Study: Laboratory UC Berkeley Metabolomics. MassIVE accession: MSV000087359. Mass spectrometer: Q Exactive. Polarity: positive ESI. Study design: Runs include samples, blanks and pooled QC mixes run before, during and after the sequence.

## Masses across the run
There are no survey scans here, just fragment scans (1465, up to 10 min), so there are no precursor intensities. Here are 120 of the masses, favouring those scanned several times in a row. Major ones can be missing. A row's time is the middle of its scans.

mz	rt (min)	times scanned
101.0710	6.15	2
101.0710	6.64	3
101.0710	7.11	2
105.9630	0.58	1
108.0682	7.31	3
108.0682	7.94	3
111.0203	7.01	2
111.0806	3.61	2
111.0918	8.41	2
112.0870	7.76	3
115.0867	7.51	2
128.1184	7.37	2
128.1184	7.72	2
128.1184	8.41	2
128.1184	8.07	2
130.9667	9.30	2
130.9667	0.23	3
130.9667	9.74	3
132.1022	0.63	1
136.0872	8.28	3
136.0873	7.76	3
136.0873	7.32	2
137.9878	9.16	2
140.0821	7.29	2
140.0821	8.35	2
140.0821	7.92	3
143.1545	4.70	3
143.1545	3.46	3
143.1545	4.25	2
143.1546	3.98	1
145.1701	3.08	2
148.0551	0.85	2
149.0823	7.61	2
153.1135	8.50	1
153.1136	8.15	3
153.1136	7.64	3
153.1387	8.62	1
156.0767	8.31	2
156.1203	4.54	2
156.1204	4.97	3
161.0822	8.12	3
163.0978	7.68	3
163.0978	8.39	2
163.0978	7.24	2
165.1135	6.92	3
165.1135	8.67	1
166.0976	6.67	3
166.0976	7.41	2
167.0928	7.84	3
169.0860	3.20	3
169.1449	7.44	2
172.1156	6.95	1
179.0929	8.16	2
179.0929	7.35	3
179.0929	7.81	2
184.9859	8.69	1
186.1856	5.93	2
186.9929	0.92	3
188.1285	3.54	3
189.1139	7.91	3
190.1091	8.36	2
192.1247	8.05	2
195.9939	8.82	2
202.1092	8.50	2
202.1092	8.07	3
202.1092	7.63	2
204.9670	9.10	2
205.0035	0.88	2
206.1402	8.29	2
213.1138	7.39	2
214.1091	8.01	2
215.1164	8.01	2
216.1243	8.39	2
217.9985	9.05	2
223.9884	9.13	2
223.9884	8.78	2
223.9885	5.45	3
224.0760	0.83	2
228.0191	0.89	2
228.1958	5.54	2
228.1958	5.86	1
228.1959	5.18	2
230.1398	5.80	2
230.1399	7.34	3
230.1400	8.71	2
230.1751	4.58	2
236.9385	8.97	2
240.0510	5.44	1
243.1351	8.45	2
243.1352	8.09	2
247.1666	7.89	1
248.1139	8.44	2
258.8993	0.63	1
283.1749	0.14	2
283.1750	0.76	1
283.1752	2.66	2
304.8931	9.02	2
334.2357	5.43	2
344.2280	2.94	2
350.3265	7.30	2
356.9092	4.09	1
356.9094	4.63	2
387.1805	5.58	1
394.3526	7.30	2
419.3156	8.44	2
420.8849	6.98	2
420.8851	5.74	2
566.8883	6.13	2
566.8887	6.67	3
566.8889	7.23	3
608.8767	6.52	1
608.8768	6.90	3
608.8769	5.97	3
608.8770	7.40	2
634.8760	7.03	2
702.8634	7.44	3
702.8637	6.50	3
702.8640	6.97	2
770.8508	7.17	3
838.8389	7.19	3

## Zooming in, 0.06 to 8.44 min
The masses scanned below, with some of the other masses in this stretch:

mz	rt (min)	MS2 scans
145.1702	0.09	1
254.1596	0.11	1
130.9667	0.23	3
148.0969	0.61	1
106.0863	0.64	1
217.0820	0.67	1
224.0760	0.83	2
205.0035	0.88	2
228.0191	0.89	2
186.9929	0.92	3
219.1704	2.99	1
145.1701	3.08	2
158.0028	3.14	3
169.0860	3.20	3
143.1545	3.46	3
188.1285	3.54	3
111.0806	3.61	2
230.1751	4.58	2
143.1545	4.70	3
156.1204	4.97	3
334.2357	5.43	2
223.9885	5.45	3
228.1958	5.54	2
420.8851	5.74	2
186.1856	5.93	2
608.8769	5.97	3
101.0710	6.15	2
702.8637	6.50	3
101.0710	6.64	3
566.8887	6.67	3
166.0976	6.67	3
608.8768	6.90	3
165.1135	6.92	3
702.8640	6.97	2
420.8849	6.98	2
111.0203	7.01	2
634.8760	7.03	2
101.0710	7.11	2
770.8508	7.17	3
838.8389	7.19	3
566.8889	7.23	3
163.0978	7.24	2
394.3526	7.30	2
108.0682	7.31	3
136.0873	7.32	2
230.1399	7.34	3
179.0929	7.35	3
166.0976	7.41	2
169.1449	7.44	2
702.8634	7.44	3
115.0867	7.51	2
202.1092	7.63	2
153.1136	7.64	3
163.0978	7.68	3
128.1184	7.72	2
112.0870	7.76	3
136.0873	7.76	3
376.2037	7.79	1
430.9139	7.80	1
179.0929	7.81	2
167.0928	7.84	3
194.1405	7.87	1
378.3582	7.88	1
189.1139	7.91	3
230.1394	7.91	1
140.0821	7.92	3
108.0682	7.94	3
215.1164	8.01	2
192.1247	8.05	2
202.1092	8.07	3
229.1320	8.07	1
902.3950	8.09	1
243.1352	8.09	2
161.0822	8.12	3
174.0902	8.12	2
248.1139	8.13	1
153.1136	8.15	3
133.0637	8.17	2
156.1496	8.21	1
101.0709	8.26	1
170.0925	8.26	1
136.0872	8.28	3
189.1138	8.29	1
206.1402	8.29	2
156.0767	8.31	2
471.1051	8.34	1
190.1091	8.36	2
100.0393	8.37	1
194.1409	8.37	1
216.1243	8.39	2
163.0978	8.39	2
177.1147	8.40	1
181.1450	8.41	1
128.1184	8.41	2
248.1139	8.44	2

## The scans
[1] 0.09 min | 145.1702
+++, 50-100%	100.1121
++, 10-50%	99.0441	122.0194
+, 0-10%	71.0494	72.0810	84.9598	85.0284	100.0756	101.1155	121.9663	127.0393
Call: C8H21N2+; most likely C8H20N2 as [M+H]+. No structure assigned. Likely class: Organonitrogen compounds.
Assigned peaks: 72.0810: C4H10N+ (loss of C4H11N) | 100.1121: C6H14N+ (loss of C2H7N)

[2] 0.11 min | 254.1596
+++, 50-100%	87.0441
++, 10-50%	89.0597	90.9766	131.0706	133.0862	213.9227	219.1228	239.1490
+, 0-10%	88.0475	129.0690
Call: C10H24NO6+; most likely C10H20O6 as [M+NH4]+. No structure assigned.
Assigned peaks: 87.0441: C4H7O2+ | 89.0597: C4H9O2+ | 131.0706: C6H11O3+ | 133.0862: C6H13O3+ | 219.1228: C10H19O5+ (loss of H2O + NH3)

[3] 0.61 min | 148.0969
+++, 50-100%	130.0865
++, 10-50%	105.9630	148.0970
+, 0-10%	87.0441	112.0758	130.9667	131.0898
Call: The ion is C6H14NO3+.
Assigned peaks: 87.0441: C4H7O2+ (loss of C2H7NO) | 112.0758: C6H10NO+ (loss of 2 H2O) | 130.0865: C6H12NO2+ (loss of H2O) | 148.0970: C6H14NO3+ precursor

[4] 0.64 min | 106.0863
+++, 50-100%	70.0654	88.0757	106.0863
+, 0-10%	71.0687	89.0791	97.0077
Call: Diethanolamine, C4H11NO2, [M+H]+, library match (level 2). SMILES OCCNCCO. Compound class: Organic nitrogen compounds / Organonitrogen compounds.
Assigned peaks: 70.0654: C4H8N+ (loss of 2 H2O) | 88.0757: C4H10NO+ (loss of H2O) | 106.0863: C4H12NO2+ precursor

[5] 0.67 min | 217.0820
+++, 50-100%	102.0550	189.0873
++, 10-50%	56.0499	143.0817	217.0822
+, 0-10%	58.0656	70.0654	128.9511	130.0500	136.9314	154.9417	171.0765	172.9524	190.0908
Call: The ion is C8H13N2O5+. Likely class: Carboxylic acids and derivatives.
Chance of each structure: Ethylenediaminetriacetic acid, O=C(O)CNCCN(CC(=O)O)CC(=O)O as [M+H-H2O]+ (18%) | 2-[4-(carboxymethyl)-3-oxopiperazin-1-yl]acetic acid, O=C(O)CN1CCN(CC(=O)O)C(=O)C1 as [M+H]+ (18%) | none of these (64%)
Assigned peaks: 56.0499: C3H6N+ | 58.0656: C3H8N+ | 70.0654: C4H8N+ | 102.0550: C4H8NO2+ | 130.0500: C5H8NO3+ (loss of C3H5NO2) | 143.0817: C6H11N2O2+ (loss of C2H2O3) | 171.0765: C7H11N2O3+ (loss of CH2O2) | 189.0873: C7H13N2O4+ (loss of CO) | 217.0822: C8H13N2O5+ precursor

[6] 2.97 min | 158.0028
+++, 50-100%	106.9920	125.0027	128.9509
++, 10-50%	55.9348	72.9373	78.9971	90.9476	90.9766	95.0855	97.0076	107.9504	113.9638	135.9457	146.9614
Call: Formula: undetermined. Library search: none.

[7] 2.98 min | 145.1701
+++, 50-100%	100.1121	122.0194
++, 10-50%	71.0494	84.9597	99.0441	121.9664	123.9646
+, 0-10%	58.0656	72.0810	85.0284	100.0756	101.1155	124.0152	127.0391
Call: C8H21N2+; most likely C8H20N2 as [M+H]+. No structure assigned. Much of the strong signal is not assigned to this ion.

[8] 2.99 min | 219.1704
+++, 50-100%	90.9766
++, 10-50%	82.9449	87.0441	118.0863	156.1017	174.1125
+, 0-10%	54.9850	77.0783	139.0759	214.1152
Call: Tentative composition C10H23N2O3+. Much of the strong signal is not assigned to this ion.

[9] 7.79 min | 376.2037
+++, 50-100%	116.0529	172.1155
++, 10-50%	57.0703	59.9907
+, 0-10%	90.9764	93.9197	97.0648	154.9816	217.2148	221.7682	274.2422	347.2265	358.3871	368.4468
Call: Small ions: 97.0648 C6H9O+, 57.0703 C4H9+. Formula: undetermined. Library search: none.

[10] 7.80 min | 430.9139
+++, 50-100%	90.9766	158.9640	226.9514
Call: Reads as salt cluster ion.

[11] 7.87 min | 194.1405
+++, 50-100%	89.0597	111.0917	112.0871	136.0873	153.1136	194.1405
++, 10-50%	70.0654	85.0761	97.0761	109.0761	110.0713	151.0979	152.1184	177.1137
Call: The ion is C9H16N5+. Another ion of the same compound would help confirm this.
Assigned peaks: 70.0654: C4H8N+ | 85.0761: C4H9N2+ | 97.0761: C5H9N2+ (loss of C4H7N3) | 109.0761: C6H9N2+ (loss of C3H7N3) | 110.0713: C5H8N3+ (loss of C4H8N2) | 111.0917: C6H11N2+ (loss of C3H5N3) | 112.0871: C5H10N3+ (loss of C4H6N2) | 136.0873: C7H10N3+ (loss of C2H6N2) | 151.0979: C7H11N4+ (loss of C2H5N) | 152.1184: C8H14N3+ (loss of CH2N2) | 153.1136: C7H13N4+ (loss of C2H3N) | 194.1405: C9H16N5+ precursor

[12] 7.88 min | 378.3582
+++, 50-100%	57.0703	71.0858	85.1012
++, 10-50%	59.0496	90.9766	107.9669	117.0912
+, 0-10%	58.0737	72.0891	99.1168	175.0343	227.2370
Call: [M+NH4]+ of C21H44O4; a weak lead is 1-[1-(1-dodecoxypropan-2-yloxy)propan-2-yloxy]propan-2-ol, CCCCCCCCCCCCOCC(C)OCC(C)OCC(C)O or something close to it. Likely class: Organooxygen compounds.
Assigned peaks: 57.0703: C4H9+ | 59.0496: C3H7O+ | 71.0858: C5H11+ | 85.1012: C6H13+ | 99.1168: C7H15+ | 117.0912: C6H13O2+

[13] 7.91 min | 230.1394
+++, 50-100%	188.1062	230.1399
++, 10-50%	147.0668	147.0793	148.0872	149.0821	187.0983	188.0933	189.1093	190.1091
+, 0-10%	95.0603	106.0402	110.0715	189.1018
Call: Tentative composition C12H16N5+. A better scan would help confirm this.
Assigned peaks: 95.0603: C5H7N2+ | 106.0402: C5H4N3+ | 110.0715: C5H8N3+ | 147.0668: C7H7N4+ (loss of C5H9N) | 147.0793: C8H9N3+• | 148.0872: C8H10N3+ (loss of C4H6N2) | 149.0821: C7H9N4+ (loss of C5H7N) | 187.0983: C10H11N4+ (loss of C2H5N) | 188.0933: C9H10N5+ (loss of C3H6) | 188.1062: C10H12N4+• | 189.1018: C9H11N5+• | 230.1399: C12H16N5+ precursor

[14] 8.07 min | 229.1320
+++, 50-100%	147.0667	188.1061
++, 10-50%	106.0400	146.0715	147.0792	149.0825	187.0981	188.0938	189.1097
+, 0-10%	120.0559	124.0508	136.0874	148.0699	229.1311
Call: Formula: undetermined. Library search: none.

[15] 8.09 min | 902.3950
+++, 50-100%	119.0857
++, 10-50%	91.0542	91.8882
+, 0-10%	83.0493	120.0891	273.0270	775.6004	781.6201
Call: Small ions: 119.0857 C9H11+, 91.0542 C7H7+, 83.0493 C5H7O+. Possible markers: 91.0542 (benzyl or tropylium). Formula: undetermined. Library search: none.

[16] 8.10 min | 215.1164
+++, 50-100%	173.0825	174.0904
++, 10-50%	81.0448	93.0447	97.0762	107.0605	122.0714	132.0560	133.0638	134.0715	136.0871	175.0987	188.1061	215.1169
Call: Precursor loses HCN to 188.1061. Small ions: 173.0825 C9H9N4+, 107.0605 C6H7N2+, 97.0762 C5H9N2+, 93.0447 C5H5N2+, 81.0448 C4H5N2+. Formula: undetermined. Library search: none.

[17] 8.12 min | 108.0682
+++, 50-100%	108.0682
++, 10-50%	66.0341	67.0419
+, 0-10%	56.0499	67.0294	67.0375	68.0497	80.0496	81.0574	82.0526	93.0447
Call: Precursor loses HCN to 81.0574. Small ions: 93.0447 C5H5N2+, 80.0496 C5H6N+, 68.0497 C4H6N+, 67.0294 C3H3N2+, 66.0341 C4H4N+. Formula: undetermined. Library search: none.

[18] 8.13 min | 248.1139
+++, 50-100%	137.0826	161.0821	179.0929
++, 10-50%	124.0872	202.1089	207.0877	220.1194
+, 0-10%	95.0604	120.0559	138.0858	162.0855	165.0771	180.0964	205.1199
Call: Tentative composition C11H14N5O2+.
Assigned peaks: 95.0604: C5H7N2+ | 120.0559: C6H6N3+ | 124.0872: C6H10N3+ | 137.0826: C6H9N4+ | 161.0821: C8H9N4+ (loss of C3H5NO2) | 165.0771: C7H9N4O+ (loss of C4H5NO) | 179.0929: C8H11N4O+ (loss of C3H3NO) | 202.1089: C10H12N5+ (loss of CH2O2) | 207.0877: C9H11N4O2+ (loss of C2H3N) | 220.1194: C10H14N5O+ (loss of CO)

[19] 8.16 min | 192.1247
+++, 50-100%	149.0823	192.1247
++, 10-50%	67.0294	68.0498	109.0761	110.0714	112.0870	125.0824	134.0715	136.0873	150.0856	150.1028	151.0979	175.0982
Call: Tentative composition C9H14N5+.
Assigned peaks: 67.0294: C3H3N2+ | 68.0498: C4H6N+ | 109.0761: C6H9N2+ (loss of C3H5N3) | 110.0714: C5H8N3+ (loss of C4H6N2) | 112.0870: C5H10N3+ (loss of C4H4N2) | 125.0824: C5H9N4+ (loss of C4H5N) | 134.0715: C7H8N3+ (loss of C2H6N2) | 136.0873: C7H10N3+ (loss of C2H4N2) | 149.0823: C7H9N4+ (loss of C2H5N) | 150.1028: C8H12N3+ (loss of CH2N2) | 151.0979: C7H11N4+ (loss of C2H3N) | 175.0982: C9H11N4+ (loss of NH3) | 192.1247: C9H14N5+ precursor

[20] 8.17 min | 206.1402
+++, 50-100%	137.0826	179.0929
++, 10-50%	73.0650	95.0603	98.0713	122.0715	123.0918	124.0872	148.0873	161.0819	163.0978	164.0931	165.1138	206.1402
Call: Tentative composition C10H16N5+.
Assigned peaks: 95.0603: C5H7N2+ | 98.0713: C4H8N3+ | 122.0715: C6H8N3+ (loss of C4H8N2) | 123.0918: C7H11N2+ (loss of C3H5N3) | 124.0872: C6H10N3+ (loss of C4H6N2) | 137.0826: C6H9N4+ (loss of C4H7N) | 148.0873: C8H10N3+ (loss of C2H6N2) | 161.0819: C8H9N4+ (loss of C2H7N) | 163.0978: C8H11N4+ (loss of C2H5N) | 164.0931: C7H10N5+ (loss of C3H6) | 165.1138: C8H13N4+ (loss of C2H3N) | 206.1402: C10H16N5+ precursor

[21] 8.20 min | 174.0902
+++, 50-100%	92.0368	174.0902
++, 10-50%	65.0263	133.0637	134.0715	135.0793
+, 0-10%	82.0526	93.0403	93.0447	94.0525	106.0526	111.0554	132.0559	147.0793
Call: Precursor loses HCN to 147.0793. Small ions: 134.0715 C7H8N3+, 132.0559 C7H6N3+. Formula: undetermined. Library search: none.

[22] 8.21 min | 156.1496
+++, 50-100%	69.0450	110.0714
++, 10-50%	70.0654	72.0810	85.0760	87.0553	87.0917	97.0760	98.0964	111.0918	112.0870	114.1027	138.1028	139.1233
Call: C8H18N3+; most likely C8H17N3 as [M+H]+. No structure assigned.
Assigned peaks: 69.0450: C3H5N2+ (loss of C5H13N) | 70.0654: C4H8N+ (loss of C4H10N2) | 72.0810: C4H10N+ (loss of C4H8N2) | 85.0760: C4H9N2+ (loss of C4H9N) | 87.0917: C4H11N2+ (loss of C4H7N) | 97.0760: C5H9N2+ (loss of C3H9N) | 98.0964: C6H12N+ (loss of C2H6N2) | 111.0918: C6H11N2+ (loss of C2H7N) | 112.0870: C5H10N3+ (loss of C3H8) | 114.1027: C5H12N3+ (loss of C3H6) | 139.1233: C8H15N2+ (loss of NH3)

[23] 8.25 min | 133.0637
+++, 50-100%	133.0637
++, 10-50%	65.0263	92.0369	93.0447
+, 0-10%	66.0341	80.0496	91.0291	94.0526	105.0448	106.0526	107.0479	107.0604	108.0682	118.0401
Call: Precursor loses HCN to 106.0526. Small ions: 118.0401 C6H4N3+, 105.0448 C6H5N2+, 93.0447 C5H5N2+, 91.0291 C5H3N2+, 66.0341 C4H4N+. Formula: undetermined. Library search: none.

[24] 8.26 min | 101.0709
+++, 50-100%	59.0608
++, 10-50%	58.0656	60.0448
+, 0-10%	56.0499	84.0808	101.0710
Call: C4H9N2O+; most likely C4H8N2O as [M+H]+. No structure assigned.
Assigned peaks: 56.0499: C3H6N+ (loss of CH3NO) | 58.0656: C3H8N+ (loss of HNCO) | 59.0608: C2H7N2+ (loss of C2H2O) | 60.0448: C2H6NO+ (loss of C2H3N) | 101.0710: C4H9N2O+ precursor

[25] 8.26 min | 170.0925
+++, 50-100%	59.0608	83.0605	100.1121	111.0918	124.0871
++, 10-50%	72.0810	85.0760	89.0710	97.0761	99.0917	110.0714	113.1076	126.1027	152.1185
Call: C7H12N3O2+; most likely C7H11N3O2 as [M+H]+. No structure assigned.
Chance of each structure: 1-Methyl-L-histidine, Cn1cnc(CC(N)C(=O)O)c1 as [M+H]+ (6%) | 3-methylhistidine, C[n+]1c[nH]cc1CC(N)C(=O)O as [M+H]+ (6%) | 2-(1H-imidazol-5-ylmethylamino)propanoic acid, CC(NCc1cnc[nH]1)C(=O)O as [M+H]+ (4%) | none of these (84%)
Assigned peaks: 59.0608: C2H7N2+ | 72.0810: C4H10N+ (loss of C3H2N2O2) | 83.0605: C4H7N2+ (loss of C3H5NO2) | 85.0760: C4H9N2+ (loss of C3H3NO2) | 89.0710: C3H9N2O+ (loss of C4H3NO) | 97.0761: C5H9N2+ (loss of C2H3NO2) | 99.0917: C5H11N2+ (loss of C2HNO2) | 110.0714: C5H8N3+ (loss of C2H4O2) | 111.0918: C6H11N2+ (loss of CHNO2) | 124.0871: C6H10N3+ (loss of CH2O2) | 126.1027: C6H12N3+ (loss of CO2)

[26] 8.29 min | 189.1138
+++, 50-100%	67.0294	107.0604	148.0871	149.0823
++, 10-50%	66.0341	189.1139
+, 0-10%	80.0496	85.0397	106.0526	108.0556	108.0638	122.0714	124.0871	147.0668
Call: Tentative composition C10H13N4+. A better scan would help confirm this.
Assigned peaks: 66.0341: C4H4N+ | 67.0294: C3H3N2+ | 80.0496: C5H6N+ | 107.0604: C6H7N2+ (loss of C4H6N2) | 108.0556: C5H6N3+ (loss of C5H7N) | 122.0714: C6H8N3+ (loss of C4H5N) | 124.0871: C6H10N3+ (loss of C4H3N) | 147.0668: C7H7N4+ (loss of C3H6) | 148.0871: C8H10N3+ (loss of C2H3N) | 149.0823: C7H9N4+ (loss of C3H4) | 189.1139: C10H13N4+ precursor

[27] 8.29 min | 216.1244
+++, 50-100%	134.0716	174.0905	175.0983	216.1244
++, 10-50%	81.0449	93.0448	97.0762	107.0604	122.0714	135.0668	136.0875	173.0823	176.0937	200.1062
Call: The ion is C11H14N5+. A better scan would help confirm this.
Assigned peaks: 81.0449: C4H5N2+ | 93.0448: C5H5N2+ | 97.0762: C5H9N2+ | 107.0604: C6H7N2+ | 122.0714: C6H8N3+ (loss of C5H6N2) | 134.0716: C7H8N3+ (loss of C4H6N2) | 135.0668: C6H7N4+ (loss of C5H7N) | 136.0875: C7H10N3+ (loss of C4H4N2) | 173.0823: C9H9N4+ (loss of C2H5N) | 174.0905: C9H10N4+• | 175.0983: C9H11N4+ (loss of C2H3N) | 176.0937: C8H10N5+ (loss of C3H4) | 200.1062: C11H12N4+• | 216.1244: C11H14N5+ precursor

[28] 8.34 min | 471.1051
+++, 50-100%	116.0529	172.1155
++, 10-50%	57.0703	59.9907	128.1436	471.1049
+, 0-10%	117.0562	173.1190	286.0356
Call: Likely aluminium adduct ion: AlC17H25O12Na+.

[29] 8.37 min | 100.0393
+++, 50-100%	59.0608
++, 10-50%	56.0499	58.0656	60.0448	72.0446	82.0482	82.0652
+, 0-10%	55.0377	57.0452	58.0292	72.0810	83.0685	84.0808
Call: C4H6NO2+; most likely C4H5NO2 as [M+H]+. No structure assigned. Much of the strong signal is not assigned to this ion.

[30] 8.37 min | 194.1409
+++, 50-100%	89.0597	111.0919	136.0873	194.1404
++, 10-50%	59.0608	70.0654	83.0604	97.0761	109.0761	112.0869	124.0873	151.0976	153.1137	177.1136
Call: Tentative composition C9H16N5+. This spectrum alone may not be enough to confirm it.
Assigned peaks: 59.0608: C2H7N2+ | 70.0654: C4H8N+ | 83.0604: C4H7N2+ | 97.0761: C5H9N2+ (loss of C4H7N3) | 109.0761: C6H9N2+ (loss of C3H7N3) | 111.0919: C6H11N2+ (loss of C3H5N3) | 112.0869: C5H10N3+ (loss of C4H6N2) | 124.0873: C6H10N3+ (loss of C3H6N2) | 136.0873: C7H10N3+ (loss of C2H6N2) | 151.0976: C7H11N4+ (loss of C2H5N) | 153.1137: C7H13N4+ (loss of C2H3N) | 194.1404: C9H16N5+ precursor

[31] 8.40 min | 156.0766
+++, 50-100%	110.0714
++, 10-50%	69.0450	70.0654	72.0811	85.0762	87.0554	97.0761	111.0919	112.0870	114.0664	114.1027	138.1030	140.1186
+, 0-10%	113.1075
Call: [M+H]+ of C6H9N3O2; best candidate, uncertain: histidine, NC(Cc1c[nH]cn1)C(=O)O.
Chance of each structure for C6H9N3O2 [M+H]+: histidine, NC(Cc1c[nH]cn1)C(=O)O (63%) | none of these (37%)
Assigned peaks: 69.0450: C3H5N2+ (loss of C3H5NO2) | 70.0654: C4H8N+ (loss of C2H2N2O2) | 72.0811: C4H10N+ (loss of C2N2O2) | 85.0762: C4H9N2+ (loss of C2HNO2) | 87.0554: C3H7N2O+ (loss of C3H3NO) | 97.0761: C5H9N2+ (loss of CHNO2) | 110.0714: C5H8N3+ (loss of CH2O2) | 112.0870: C5H10N3+ (loss of CO2) | 114.0664: C4H8N3O+ (loss of C2H2O)

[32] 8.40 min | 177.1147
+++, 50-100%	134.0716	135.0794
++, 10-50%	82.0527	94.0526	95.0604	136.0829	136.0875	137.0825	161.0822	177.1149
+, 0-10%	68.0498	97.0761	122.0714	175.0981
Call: Small ions: 161.0822 C8H9N4+, 137.0825 C6H9N4+, 134.0716 C7H8N3+, 122.0714 C6H8N3+, 97.0761 C5H9N2+, 95.0604 C5H7N2+, 68.0498 C4H6N+. Formula: undetermined. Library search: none.

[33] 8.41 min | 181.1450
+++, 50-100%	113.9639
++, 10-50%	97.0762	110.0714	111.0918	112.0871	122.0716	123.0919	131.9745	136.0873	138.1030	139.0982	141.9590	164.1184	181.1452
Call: The ion is C9H17N4+. Another ion of the same compound would help confirm this.
Assigned peaks: 97.0762: C5H9N2+ (loss of C4H8N2) | 110.0714: C5H8N3+ (loss of C4H9N) | 111.0918: C6H11N2+ (loss of C3H6N2) | 112.0871: C5H10N3+ (loss of C4H7N) | 122.0716: C6H8N3+ (loss of C3H9N) | 123.0919: C7H11N2+ (loss of C2H6N2) | 136.0873: C7H10N3+ (loss of C2H7N) | 138.1030: C7H12N3+ (loss of C2H5N) | 139.0982: C6H11N4+ (loss of C3H6) | 164.1184: C9H14N3+ (loss of NH3) | 181.1452: C9H17N4+ precursor

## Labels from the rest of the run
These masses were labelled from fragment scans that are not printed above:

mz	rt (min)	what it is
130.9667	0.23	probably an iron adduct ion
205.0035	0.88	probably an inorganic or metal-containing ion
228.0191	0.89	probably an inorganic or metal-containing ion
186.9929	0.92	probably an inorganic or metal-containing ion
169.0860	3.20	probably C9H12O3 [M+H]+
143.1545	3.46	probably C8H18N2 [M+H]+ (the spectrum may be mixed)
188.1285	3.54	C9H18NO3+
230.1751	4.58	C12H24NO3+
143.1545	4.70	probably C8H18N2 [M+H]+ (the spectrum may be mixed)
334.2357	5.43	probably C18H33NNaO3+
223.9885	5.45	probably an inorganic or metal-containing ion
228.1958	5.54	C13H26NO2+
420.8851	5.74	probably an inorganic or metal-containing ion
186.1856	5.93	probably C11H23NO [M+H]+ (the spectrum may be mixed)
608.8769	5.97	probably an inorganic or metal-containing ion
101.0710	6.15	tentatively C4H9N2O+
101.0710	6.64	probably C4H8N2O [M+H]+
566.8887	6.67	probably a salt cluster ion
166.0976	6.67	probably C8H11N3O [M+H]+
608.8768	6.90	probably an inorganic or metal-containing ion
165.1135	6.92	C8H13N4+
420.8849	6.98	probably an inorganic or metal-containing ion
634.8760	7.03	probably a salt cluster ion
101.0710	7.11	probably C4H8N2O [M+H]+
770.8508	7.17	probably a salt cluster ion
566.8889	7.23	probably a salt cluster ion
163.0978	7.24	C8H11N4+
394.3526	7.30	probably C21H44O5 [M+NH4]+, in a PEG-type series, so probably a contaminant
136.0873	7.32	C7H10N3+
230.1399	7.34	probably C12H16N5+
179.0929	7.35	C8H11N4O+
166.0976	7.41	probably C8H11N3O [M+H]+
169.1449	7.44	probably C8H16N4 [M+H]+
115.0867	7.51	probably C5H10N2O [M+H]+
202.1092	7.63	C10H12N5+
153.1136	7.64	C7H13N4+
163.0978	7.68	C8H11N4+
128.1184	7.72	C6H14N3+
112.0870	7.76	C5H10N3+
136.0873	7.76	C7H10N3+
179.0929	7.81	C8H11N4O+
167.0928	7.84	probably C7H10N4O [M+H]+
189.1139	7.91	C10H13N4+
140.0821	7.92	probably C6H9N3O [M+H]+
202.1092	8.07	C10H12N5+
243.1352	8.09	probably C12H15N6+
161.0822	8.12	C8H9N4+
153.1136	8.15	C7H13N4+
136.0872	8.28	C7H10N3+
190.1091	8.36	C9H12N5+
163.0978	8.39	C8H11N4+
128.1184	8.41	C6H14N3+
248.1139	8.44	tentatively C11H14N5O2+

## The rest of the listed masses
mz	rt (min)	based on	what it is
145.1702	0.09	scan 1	probably C8H20N2 [M+H]+
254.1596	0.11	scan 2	probably C10H20O6 [M+NH4]+
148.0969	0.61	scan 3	C6H14NO3+
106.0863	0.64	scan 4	putatively Diethanolamine, C4H11NO2 [M+H]+, usually a lab contaminant
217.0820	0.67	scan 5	C8H13N2O5+
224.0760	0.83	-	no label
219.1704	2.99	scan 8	tentatively C10H23N2O3+ (the spectrum may be mixed)
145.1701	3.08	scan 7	probably C8H20N2 [M+H]+ (the spectrum may be mixed)
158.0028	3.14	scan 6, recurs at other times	no label (perhaps background, or a peak's tail)
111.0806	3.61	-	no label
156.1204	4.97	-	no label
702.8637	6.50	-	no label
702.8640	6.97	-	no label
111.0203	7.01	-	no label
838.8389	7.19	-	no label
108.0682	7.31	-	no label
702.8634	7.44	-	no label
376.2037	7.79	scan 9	no label
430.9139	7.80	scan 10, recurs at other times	probably a salt cluster ion (perhaps background, or a peak's tail)
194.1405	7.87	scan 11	probably C9H16N5+
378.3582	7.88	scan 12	tentatively 1-[1-(1-dodecoxypropan-2-yloxy)propan-2-yloxy]propan-2-ol or an isomer, C21H44O4 [M+NH4]+, usually a lab contaminant
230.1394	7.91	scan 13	tentatively C12H16N5+
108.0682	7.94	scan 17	no label
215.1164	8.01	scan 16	no label
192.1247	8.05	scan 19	tentatively C9H14N5+
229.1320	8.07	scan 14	no label
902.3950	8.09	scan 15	no label
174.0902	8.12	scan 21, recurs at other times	no label (perhaps background, or a peak's tail)
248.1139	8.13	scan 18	tentatively C11H14N5O2+
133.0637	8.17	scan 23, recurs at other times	no label (perhaps background, or a peak's tail)
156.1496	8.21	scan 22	probably C8H17N3 [M+H]+
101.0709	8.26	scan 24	probably C4H8N2O [M+H]+
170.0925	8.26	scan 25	probably C7H11N3O2 [M+H]+
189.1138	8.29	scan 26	tentatively C10H13N4+
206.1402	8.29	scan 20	tentatively C10H16N5+
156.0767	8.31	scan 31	tentatively histidine, C6H9N3O2 [M+H]+
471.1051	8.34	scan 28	probably an aluminium adduct ion
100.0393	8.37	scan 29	probably C4H5NO2 [M+H]+ (the spectrum may be mixed)
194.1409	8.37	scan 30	tentatively C9H16N5+
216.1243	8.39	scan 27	probably C11H14N5+
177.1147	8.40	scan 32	no label
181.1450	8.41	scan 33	probably C9H17N4+